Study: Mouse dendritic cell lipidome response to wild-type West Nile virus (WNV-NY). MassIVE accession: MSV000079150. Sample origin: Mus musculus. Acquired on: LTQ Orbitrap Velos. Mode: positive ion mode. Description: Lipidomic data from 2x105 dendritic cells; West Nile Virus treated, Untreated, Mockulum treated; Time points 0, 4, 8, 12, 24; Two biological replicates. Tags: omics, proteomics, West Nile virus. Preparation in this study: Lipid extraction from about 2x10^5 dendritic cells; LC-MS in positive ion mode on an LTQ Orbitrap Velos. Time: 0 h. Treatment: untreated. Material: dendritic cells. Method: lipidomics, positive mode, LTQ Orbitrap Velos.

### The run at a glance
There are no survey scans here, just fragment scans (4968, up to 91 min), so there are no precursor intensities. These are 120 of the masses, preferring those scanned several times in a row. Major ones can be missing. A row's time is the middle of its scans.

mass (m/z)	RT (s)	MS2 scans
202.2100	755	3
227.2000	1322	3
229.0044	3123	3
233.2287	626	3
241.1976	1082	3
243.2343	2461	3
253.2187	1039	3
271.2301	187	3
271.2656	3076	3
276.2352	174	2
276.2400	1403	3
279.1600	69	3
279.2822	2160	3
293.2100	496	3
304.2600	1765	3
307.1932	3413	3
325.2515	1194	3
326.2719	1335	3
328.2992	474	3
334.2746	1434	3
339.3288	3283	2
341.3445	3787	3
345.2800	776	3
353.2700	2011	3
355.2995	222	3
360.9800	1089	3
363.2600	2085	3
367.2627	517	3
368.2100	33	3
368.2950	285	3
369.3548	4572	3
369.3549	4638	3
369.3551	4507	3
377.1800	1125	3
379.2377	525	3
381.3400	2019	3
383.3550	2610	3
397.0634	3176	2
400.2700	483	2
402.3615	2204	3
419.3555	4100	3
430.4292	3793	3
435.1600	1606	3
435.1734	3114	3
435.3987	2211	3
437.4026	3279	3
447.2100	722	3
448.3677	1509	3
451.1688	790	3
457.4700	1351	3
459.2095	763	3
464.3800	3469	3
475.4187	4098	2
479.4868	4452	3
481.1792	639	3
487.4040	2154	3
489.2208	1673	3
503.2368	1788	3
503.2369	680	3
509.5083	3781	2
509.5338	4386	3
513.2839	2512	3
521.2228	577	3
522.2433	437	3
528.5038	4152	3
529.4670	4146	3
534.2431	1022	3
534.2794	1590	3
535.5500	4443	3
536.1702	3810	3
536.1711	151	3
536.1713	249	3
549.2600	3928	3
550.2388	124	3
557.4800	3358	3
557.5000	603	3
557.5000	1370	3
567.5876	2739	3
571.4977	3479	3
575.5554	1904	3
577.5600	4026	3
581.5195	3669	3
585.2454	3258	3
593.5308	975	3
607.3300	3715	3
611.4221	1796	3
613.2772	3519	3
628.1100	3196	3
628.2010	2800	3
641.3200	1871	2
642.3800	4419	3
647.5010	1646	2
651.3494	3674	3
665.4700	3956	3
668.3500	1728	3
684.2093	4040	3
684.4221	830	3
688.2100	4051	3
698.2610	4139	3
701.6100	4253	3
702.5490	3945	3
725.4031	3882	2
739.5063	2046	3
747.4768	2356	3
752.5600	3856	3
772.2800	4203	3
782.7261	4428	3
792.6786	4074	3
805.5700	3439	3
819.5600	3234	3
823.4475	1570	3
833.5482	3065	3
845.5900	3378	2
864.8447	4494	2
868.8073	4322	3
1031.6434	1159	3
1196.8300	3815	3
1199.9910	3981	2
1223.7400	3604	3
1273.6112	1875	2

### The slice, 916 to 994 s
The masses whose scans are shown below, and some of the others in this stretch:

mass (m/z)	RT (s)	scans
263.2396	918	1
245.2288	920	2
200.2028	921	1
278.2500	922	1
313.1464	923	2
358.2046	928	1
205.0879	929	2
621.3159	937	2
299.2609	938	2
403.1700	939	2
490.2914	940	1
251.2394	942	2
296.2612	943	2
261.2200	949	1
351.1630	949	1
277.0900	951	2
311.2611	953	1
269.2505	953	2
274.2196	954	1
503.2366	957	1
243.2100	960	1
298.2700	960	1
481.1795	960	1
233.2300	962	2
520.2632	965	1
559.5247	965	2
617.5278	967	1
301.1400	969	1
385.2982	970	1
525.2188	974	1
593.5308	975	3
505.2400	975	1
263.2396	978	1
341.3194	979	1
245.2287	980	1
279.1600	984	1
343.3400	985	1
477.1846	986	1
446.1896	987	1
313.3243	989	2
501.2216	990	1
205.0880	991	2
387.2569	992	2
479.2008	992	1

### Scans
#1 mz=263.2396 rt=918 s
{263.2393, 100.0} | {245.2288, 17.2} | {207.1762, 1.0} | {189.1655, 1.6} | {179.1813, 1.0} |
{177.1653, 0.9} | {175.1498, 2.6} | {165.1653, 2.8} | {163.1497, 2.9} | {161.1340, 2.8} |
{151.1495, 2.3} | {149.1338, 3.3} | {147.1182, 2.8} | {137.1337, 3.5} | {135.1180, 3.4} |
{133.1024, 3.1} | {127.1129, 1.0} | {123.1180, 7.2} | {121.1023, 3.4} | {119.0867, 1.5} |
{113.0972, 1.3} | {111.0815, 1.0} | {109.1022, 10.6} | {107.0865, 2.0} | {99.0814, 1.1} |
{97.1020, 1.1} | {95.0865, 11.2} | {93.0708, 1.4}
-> Ion formula C18H31O+; adduct and structure open. Likely class: Fatty Acyls.
Peak assignments: m/z 93.0708 C7H9+; m/z 95.0865 C7H11+; m/z 97.1020 C7H13+; m/z 99.0814 C6H11O+; m/z 107.0865 C8H11+; m/z 109.1022 C8H13+; m/z 111.0815 C7H11O+; m/z 113.0972 C7H13O+; m/z 119.0867 C9H11+; m/z 121.1023 C9H13+; m/z 123.1180 C9H15+; m/z 127.1129 C8H15O+; m/z 133.1024 C10H13+; m/z 135.1180 C10H15+; m/z 137.1337 C10H17+; m/z 147.1182 C11H15+; m/z 149.1338 C11H17+; m/z 151.1495 C11H19+; m/z 161.1340 C12H17+; m/z 163.1497 C12H19+; m/z 165.1653 C12H21+ (loss of C6H10O); m/z 175.1498 C13H19+ (loss of C5H12O); m/z 177.1653 C13H21+ (loss of C5H10O); m/z 179.1813 C13H23+ (loss of C5H8O); m/z 189.1655 C14H21+ (loss of C4H10O); m/z 207.1762 C14H23O+ (loss of C4H8); m/z 245.2288 C18H29+ (loss of H2O); m/z 263.2393 precursor

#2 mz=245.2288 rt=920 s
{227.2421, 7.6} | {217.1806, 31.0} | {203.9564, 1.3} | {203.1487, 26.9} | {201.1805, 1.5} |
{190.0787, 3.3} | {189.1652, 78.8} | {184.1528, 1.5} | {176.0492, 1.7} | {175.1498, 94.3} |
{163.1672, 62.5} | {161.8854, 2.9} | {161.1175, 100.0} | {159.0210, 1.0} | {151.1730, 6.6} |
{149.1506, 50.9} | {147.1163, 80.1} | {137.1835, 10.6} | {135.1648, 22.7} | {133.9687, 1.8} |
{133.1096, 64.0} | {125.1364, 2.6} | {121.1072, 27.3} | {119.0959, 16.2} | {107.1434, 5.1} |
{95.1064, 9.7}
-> Best ion formula, uncertain: C18H29+. This scan alone may not settle the call. Much of the strong signal is not assigned to this ion.

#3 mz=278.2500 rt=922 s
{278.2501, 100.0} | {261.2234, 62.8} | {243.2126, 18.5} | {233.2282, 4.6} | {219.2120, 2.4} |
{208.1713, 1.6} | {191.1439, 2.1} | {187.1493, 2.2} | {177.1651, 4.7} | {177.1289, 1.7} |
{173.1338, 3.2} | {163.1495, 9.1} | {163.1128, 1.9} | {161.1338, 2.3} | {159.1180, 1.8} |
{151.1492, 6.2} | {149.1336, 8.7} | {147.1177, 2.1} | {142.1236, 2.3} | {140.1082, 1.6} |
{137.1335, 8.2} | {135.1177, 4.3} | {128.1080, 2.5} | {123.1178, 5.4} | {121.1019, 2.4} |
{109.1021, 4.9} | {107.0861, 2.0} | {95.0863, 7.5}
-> Ion formula C18H32NO+; adduct and structure open.
Peak assignments: m/z 95.0863 C7H11+; m/z 109.1021 C8H13+; m/z 123.1178 C9H15+; m/z 128.1080 C7H14NO+; m/z 135.1177 C10H15+; m/z 137.1335 C10H17+; m/z 149.1336 C11H17+; m/z 151.1492 C11H19+; m/z 163.1495 C12H19+; m/z 177.1651 C13H21+; m/z 233.2282 C17H29+ (loss of CH3NO); m/z 243.2126 C18H27+ (loss of H2O + NH3); m/z 261.2234 C18H29O+ (loss of NH3); m/z 278.2501 precursor

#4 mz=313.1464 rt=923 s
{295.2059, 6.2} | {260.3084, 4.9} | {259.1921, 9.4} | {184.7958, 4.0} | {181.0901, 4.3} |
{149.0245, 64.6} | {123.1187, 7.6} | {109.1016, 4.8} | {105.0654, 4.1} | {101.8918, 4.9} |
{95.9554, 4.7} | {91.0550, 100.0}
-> [M+H]+ of C19H20O4; a weak lead is Benzyl butyl phthalate, CCCCOC(=O)c1ccccc1C(=O)OCc1ccccc1 or something close to it. Likely class: Benzene and substituted derivatives. This scan alone may not settle the call.
Peak assignments: m/z 91.0550 C7H7+; m/z 109.1016 C8H13+; m/z 123.1187 C9H15+; m/z 149.0245 C8H5O3+

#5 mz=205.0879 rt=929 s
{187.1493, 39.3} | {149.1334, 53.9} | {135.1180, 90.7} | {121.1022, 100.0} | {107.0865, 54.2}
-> Ion formula C12H13O3+; adduct and structure open. This scan alone may not settle the call.

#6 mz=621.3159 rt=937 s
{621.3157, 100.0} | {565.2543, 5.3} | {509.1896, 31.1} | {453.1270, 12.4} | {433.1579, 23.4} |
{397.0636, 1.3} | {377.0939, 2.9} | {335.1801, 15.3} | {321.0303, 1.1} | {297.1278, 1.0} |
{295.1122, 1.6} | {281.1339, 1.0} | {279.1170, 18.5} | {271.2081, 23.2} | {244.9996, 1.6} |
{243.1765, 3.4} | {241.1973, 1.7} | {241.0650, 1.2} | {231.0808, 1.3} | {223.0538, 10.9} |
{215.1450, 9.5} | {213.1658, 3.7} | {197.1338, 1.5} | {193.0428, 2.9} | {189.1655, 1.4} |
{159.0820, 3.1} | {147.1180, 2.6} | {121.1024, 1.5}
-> C33H51O7P2+; most likely C33H50O7P2 as [M+H]+. No structure assigned.
Peak assignments: m/z 121.1024 C9H13+; m/z 147.1180 C11H15+; m/z 159.0820 C11H11O+; m/z 189.1655 C14H21+; m/z 197.1338 C15H17+; m/z 213.1658 C16H21+; m/z 215.1450 C15H19O+; m/z 223.0538 C11H12O3P+; m/z 231.0808 C10H16O4P+; m/z 241.1973 C18H25+; m/z 243.1765 C17H23O+; m/z 244.9996 C5H11O7P2+; m/z 271.2081 C19H27O+; m/z 279.1170 C15H20O3P+; m/z 295.1122 C15H20O4P+; m/z 335.1801 C19H28O3P+; m/z 377.0939 C15H23O7P2+; m/z 397.0636 C17H19O7P2+; m/z 433.1579 C19H31O7P2+; m/z 453.1270 C21H27O7P2+; m/z 509.1896 C25H35O7P2+; m/z 565.2543 C29H43O7P2+ (loss of C4H8); m/z 621.3157 precursor

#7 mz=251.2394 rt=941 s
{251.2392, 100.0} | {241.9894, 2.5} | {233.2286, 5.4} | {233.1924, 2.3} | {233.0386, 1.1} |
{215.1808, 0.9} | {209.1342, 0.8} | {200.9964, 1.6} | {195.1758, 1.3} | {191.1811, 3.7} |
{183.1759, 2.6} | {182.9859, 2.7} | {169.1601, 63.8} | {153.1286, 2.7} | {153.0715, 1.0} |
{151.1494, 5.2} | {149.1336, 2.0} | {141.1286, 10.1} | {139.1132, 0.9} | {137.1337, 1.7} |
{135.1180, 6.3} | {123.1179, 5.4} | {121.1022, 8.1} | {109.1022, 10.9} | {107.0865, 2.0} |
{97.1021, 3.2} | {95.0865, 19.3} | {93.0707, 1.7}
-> Ion formula C17H31O+; adduct and structure open.
Peak assignments: m/z 95.0865 C7H11+; m/z 97.1021 C7H13+; m/z 109.1022 C8H13+; m/z 121.1022 C9H13+; m/z 123.1179 C9H15+; m/z 135.1180 C10H15+; m/z 141.1286 C9H17O+; m/z 151.1494 C11H19+; m/z 153.1286 C10H17O+ (loss of C7H14); m/z 169.1601 C11H21O+ (loss of C6H10); m/z 183.1759 C12H23O+ (loss of C5H8); m/z 191.1811 C14H23+ (loss of C3H8O); m/z 233.2286 C17H29+ (loss of H2O); m/z 251.2392 precursor

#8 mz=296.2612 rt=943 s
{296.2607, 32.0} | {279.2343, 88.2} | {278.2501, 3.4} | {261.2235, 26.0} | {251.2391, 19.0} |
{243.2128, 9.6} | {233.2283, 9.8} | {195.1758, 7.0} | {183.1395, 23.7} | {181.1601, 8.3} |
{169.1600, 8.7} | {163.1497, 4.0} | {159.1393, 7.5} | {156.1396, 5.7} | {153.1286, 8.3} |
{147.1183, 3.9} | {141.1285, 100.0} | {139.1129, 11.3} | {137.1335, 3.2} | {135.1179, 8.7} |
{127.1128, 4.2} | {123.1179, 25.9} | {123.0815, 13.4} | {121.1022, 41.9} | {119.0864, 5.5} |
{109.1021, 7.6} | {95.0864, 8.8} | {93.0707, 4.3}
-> Ion formula C18H34NO2+; adduct and structure open.
Peak assignments: m/z 93.0707 C7H9+; m/z 95.0864 C7H11+; m/z 109.1021 C8H13+; m/z 119.0864 C9H11+; m/z 121.1022 C9H13+; m/z 123.0815 C8H11O+; m/z 123.1179 C9H15+; m/z 127.1128 C8H15O+; m/z 135.1179 C10H15+; m/z 139.1129 C9H15O+; m/z 141.1285 C9H17O+; m/z 153.1286 C10H17O+; m/z 156.1396 C9H18NO+; m/z 159.1393 C9H19O2+; m/z 169.1600 C11H21O+; m/z 181.1601 C12H21O+; m/z 183.1395 C11H19O2+; m/z 195.1758 C13H23O+; m/z 233.2283 C17H29+ (loss of CH5NO2); m/z 243.2128 C18H27+ (loss of 2 H2O + NH3); m/z 251.2391 C17H31O+ (loss of CH3NO); m/z 261.2235 C18H29O+ (loss of H2O + NH3); m/z 279.2343 C18H31O2+ (loss of NH3); m/z 296.2607 precursor

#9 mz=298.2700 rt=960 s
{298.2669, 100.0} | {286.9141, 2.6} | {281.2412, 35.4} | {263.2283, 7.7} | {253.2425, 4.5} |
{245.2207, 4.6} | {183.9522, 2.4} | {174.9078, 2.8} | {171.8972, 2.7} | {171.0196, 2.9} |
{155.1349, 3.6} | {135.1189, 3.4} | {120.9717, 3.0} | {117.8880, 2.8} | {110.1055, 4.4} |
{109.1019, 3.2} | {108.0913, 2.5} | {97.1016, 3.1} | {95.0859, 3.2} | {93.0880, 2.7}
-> Fragments with one fitting formula: 97.1016 C7H13+, 95.0859 C7H11+. No formula scored well. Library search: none.

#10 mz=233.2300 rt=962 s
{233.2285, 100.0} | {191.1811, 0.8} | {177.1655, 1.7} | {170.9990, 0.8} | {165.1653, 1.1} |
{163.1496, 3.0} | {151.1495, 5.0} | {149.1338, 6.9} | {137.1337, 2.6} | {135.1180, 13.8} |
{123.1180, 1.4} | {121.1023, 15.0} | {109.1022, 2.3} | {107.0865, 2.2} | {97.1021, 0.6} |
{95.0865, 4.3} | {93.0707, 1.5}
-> No formula scored well. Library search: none.

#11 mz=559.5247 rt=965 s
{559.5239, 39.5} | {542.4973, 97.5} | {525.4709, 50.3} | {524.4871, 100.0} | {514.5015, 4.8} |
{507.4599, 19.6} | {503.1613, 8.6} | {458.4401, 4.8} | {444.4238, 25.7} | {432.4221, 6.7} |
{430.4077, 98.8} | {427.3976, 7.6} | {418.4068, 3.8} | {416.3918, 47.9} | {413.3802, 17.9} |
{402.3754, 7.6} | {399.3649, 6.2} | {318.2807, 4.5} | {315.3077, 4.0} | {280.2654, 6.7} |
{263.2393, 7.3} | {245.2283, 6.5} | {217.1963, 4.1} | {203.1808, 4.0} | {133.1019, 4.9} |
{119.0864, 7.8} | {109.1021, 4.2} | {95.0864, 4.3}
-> Best ion formula, uncertain: C36H67N2O2+.
Peak assignments: m/z 95.0864 C7H11+; m/z 109.1021 C8H13+; m/z 119.0864 C9H11+; m/z 133.1019 C10H13+; m/z 203.1808 C15H23+; m/z 217.1963 C16H25+; m/z 245.2283 C18H29+; m/z 263.2393 C18H31O+; m/z 280.2654 C18H34NO+; m/z 318.2807 C21H36NO+; m/z 399.3649 C28H47O+; m/z 402.3754 C27H48NO+; m/z 413.3802 C29H49O+; m/z 416.3918 C28H50NO+; m/z 427.3976 C30H51O+; m/z 430.4077 C29H52NO+; m/z 432.4221 C29H54NO+; m/z 444.4238 C30H54NO+; m/z 458.4401 C31H56NO+; m/z 514.5015 C35H64NO+ (loss of CH3NO); m/z 524.4871 C36H62NO+ (loss of H2O + NH3); m/z 542.4973 C36H64NO2+ (loss of NH3); m/z 559.5239 precursor

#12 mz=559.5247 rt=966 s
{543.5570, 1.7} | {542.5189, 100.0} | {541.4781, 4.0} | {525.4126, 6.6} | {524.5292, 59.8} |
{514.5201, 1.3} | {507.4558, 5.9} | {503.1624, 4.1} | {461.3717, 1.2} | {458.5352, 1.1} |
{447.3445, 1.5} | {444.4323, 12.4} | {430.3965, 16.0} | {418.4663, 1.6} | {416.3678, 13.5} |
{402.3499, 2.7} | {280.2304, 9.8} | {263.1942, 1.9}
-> Best ion formula, uncertain: C36H67N2O2+. This scan alone may not settle the call.

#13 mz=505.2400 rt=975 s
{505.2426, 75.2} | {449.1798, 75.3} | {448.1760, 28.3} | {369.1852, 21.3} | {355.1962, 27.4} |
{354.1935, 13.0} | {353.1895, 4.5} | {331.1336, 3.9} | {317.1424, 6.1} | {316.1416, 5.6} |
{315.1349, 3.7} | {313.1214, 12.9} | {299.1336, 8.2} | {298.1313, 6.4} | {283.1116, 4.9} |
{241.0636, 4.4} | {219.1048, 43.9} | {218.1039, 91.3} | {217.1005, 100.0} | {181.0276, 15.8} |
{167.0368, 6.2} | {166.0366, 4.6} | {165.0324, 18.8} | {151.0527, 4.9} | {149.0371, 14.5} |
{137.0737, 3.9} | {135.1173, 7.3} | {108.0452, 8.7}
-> Fragments with one fitting formula: 135.1173 C10H15+, 108.0452 C6H6NO+. No formula scored well. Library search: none.

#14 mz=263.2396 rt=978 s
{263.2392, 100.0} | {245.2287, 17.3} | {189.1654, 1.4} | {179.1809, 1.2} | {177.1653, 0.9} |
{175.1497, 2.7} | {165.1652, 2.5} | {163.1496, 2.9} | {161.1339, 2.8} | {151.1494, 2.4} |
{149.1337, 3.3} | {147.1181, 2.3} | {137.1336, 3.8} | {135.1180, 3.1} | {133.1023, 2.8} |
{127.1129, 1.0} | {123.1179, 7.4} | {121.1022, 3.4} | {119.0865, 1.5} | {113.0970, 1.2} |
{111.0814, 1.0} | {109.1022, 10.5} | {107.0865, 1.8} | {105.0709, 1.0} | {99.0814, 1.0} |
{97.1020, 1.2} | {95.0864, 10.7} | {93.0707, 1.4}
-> Ion formula C18H31O+; adduct and structure open.
Peak assignments: m/z 93.0707 C7H9+; m/z 95.0864 C7H11+; m/z 97.1020 C7H13+; m/z 99.0814 C6H11O+; m/z 105.0709 C8H9+; m/z 107.0865 C8H11+; m/z 109.1022 C8H13+; m/z 111.0814 C7H11O+; m/z 113.0970 C7H13O+; m/z 119.0865 C9H11+; m/z 121.1022 C9H13+; m/z 123.1179 C9H15+; m/z 127.1129 C8H15O+; m/z 133.1023 C10H13+; m/z 135.1180 C10H15+; m/z 137.1336 C10H17+; m/z 147.1181 C11H15+; m/z 149.1337 C11H17+; m/z 151.1494 C11H19+; m/z 161.1339 C12H17+; m/z 163.1496 C12H19+; m/z 165.1652 C12H21+ (loss of C6H10O); m/z 175.1497 C13H19+ (loss of C5H12O); m/z 177.1653 C13H21+ (loss of C5H10O); m/z 179.1809 C13H23+ (loss of C5H8O); m/z 189.1654 C14H21+ (loss of C4H10O); m/z 245.2287 C18H29+ (loss of H2O); m/z 263.2392 precursor

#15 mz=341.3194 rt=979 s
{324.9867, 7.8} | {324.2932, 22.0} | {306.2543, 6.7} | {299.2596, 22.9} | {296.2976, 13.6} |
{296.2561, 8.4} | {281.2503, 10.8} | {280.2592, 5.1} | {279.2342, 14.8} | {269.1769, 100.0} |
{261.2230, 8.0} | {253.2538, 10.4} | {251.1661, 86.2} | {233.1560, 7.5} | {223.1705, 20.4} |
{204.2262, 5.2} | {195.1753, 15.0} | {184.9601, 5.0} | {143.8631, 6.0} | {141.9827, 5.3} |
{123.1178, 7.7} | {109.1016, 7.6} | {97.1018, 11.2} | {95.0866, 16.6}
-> Losses from the precursor: NH3 to 324.2932, CH3NO to 296.2976. Fragments with one fitting formula: 123.1178 C9H15+, 109.1016 C8H13+, 97.1018 C7H13+, 95.0866 C7H11+. No formula scored well. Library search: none.

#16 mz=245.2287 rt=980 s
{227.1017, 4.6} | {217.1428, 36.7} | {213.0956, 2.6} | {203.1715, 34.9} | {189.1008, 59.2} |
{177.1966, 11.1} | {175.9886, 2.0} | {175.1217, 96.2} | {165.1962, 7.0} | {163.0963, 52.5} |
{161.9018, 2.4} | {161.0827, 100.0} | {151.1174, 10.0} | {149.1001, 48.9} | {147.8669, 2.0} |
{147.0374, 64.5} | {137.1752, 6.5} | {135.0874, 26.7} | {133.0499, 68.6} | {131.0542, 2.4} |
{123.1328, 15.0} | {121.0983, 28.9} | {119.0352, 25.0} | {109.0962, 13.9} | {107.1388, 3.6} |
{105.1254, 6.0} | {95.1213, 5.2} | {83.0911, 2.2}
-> Ion formula C18H29+; adduct and structure open. Another ion of the same compound would help confirm this. Much of the strong signal is not assigned to this ion.

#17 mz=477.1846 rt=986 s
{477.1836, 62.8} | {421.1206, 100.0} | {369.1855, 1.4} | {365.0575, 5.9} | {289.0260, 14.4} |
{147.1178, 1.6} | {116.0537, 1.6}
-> Losses from the precursor: C4H8 to 421.1206. Formula candidates: C30H25N2O4+ 0.34; C22H29N4O6S+ 0.25. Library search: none.

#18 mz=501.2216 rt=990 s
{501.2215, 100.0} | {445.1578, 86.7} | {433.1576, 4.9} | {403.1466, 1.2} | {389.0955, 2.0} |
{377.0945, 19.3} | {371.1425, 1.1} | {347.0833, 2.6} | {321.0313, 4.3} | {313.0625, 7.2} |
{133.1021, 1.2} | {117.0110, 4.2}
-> Losses from the precursor: C4H8 to 445.1578. Formula candidates: C33H29N2O3+ 0.54. If right, neutral C33H28N2O3, [M+H]+. Assuming C33H29N2O3+: fragments: 445.1578 C29H21N2O3+, 433.1576 C28H21N2O3+, 377.0945 C24H13N2O3+. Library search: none.

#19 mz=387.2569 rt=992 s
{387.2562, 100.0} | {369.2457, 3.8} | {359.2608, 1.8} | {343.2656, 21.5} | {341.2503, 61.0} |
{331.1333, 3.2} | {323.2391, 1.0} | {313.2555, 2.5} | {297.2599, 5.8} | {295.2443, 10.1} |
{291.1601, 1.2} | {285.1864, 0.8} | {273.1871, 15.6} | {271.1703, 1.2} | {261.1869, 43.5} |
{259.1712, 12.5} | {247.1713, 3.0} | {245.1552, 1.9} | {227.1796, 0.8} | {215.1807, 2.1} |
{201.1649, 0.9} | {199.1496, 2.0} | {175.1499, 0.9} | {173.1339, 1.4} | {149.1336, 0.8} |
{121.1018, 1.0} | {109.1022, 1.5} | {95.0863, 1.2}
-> Ion formula C24H35O4+; adduct and structure open.
Peak assignments: m/z 247.1713 C16H23O2+; m/z 259.1712 C17H23O2+; m/z 261.1869 C17H25O2+; m/z 273.1871 C18H25O2+; m/z 295.2443 C22H31+ (loss of C2H4O4); m/z 297.2599 C22H33+ (loss of C2H2O4); m/z 313.2555 C22H33O+ (loss of C2H2O3); m/z 341.2503 C23H33O2+ (loss of CH2O2); m/z 343.2656 C23H35O2+ (loss of CO2); m/z 369.2457 C24H33O3+ (loss of H2O); m/z 387.2562 precursor

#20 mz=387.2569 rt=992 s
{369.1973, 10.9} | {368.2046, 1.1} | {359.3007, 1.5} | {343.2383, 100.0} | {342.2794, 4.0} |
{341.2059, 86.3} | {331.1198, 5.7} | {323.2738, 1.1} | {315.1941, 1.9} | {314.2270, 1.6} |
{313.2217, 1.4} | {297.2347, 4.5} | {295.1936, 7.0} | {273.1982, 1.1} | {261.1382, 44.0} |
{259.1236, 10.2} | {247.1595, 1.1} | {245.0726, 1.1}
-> Ion formula C24H35O4+; adduct and structure open. This scan alone may not settle the call. Much of the strong signal is not assigned to this ion.

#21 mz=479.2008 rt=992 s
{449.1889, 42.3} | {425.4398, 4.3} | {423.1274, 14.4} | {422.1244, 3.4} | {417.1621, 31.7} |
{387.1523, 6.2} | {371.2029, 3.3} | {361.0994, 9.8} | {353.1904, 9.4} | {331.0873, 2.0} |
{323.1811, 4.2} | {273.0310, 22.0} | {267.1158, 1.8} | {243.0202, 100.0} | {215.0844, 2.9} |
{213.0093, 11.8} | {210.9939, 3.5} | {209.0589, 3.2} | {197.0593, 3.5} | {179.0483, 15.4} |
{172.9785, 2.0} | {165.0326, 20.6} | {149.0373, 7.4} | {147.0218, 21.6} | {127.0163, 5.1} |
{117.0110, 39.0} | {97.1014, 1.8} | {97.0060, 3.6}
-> Best ion formula, uncertain: C21H37O8P2+.
Peak assignments: m/z 127.0163 C2H8O4P+; m/z 147.0218 C5H8O3P+; m/z 149.0373 C5H10O3P+; m/z 165.0326 C5H10O4P+; m/z 179.0483 C6H12O4P+; m/z 213.0093 C5H11O5P2+; m/z 243.0202 C6H13O6P2+; m/z 273.0310 C7H15O7P2+; m/z 323.1811 C18H28O3P+; m/z 353.1904 C19H30O4P+; m/z 361.0994 C15H23O6P2+; m/z 387.1523 C18H29O5P2+ (loss of C3H8O3); m/z 417.1621 C19H31O6P2+ (loss of C2H6O2); m/z 449.1889 C20H35O7P2+ (loss of CH2O)

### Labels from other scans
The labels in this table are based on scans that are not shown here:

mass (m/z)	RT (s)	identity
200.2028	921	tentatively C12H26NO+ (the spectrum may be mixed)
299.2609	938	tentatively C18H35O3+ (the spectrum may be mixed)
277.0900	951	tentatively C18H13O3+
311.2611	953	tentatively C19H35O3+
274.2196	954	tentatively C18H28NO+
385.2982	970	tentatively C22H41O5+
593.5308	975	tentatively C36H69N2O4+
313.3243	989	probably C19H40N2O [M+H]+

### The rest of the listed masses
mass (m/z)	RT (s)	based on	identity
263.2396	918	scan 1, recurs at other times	C18H31O+ (perhaps background, or a peak's tail)
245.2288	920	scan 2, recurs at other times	tentatively C18H29+ (the spectrum may be mixed) (perhaps background, or a peak's tail)
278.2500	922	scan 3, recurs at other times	C18H32NO+ (perhaps background, or a peak's tail)
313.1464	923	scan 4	tentatively Benzyl butyl phthalate or an isomer, C19H20O4 [M+H]+, usually a lab contaminant
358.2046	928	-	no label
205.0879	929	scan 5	probably C12H13O3+
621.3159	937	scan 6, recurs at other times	probably C33H50O7P2 [M+H]+ (perhaps background, or a peak's tail)
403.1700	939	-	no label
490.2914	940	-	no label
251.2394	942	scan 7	C17H31O+
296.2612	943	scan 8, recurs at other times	C18H34NO2+ (perhaps background, or a peak's tail)
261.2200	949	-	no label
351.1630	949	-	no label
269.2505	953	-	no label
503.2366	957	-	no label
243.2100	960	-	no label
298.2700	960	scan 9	no label
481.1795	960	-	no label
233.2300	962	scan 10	no label
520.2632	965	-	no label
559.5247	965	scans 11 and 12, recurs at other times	tentatively C36H67N2O2+ (perhaps background, or a peak's tail)
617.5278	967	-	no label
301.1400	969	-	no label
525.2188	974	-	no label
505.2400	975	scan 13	no label
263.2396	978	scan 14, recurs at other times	C18H31O+ (perhaps background, or a peak's tail)
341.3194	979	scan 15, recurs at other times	no label (perhaps background, or a peak's tail)
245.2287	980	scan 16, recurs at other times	probably C18H29+ (the spectrum may be mixed) (perhaps background, or a peak's tail)
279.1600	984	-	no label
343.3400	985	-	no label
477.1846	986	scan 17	no label
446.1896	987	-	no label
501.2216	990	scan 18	no label
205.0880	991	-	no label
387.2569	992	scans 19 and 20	C24H35O4+
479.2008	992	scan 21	tentatively C21H37O8P2+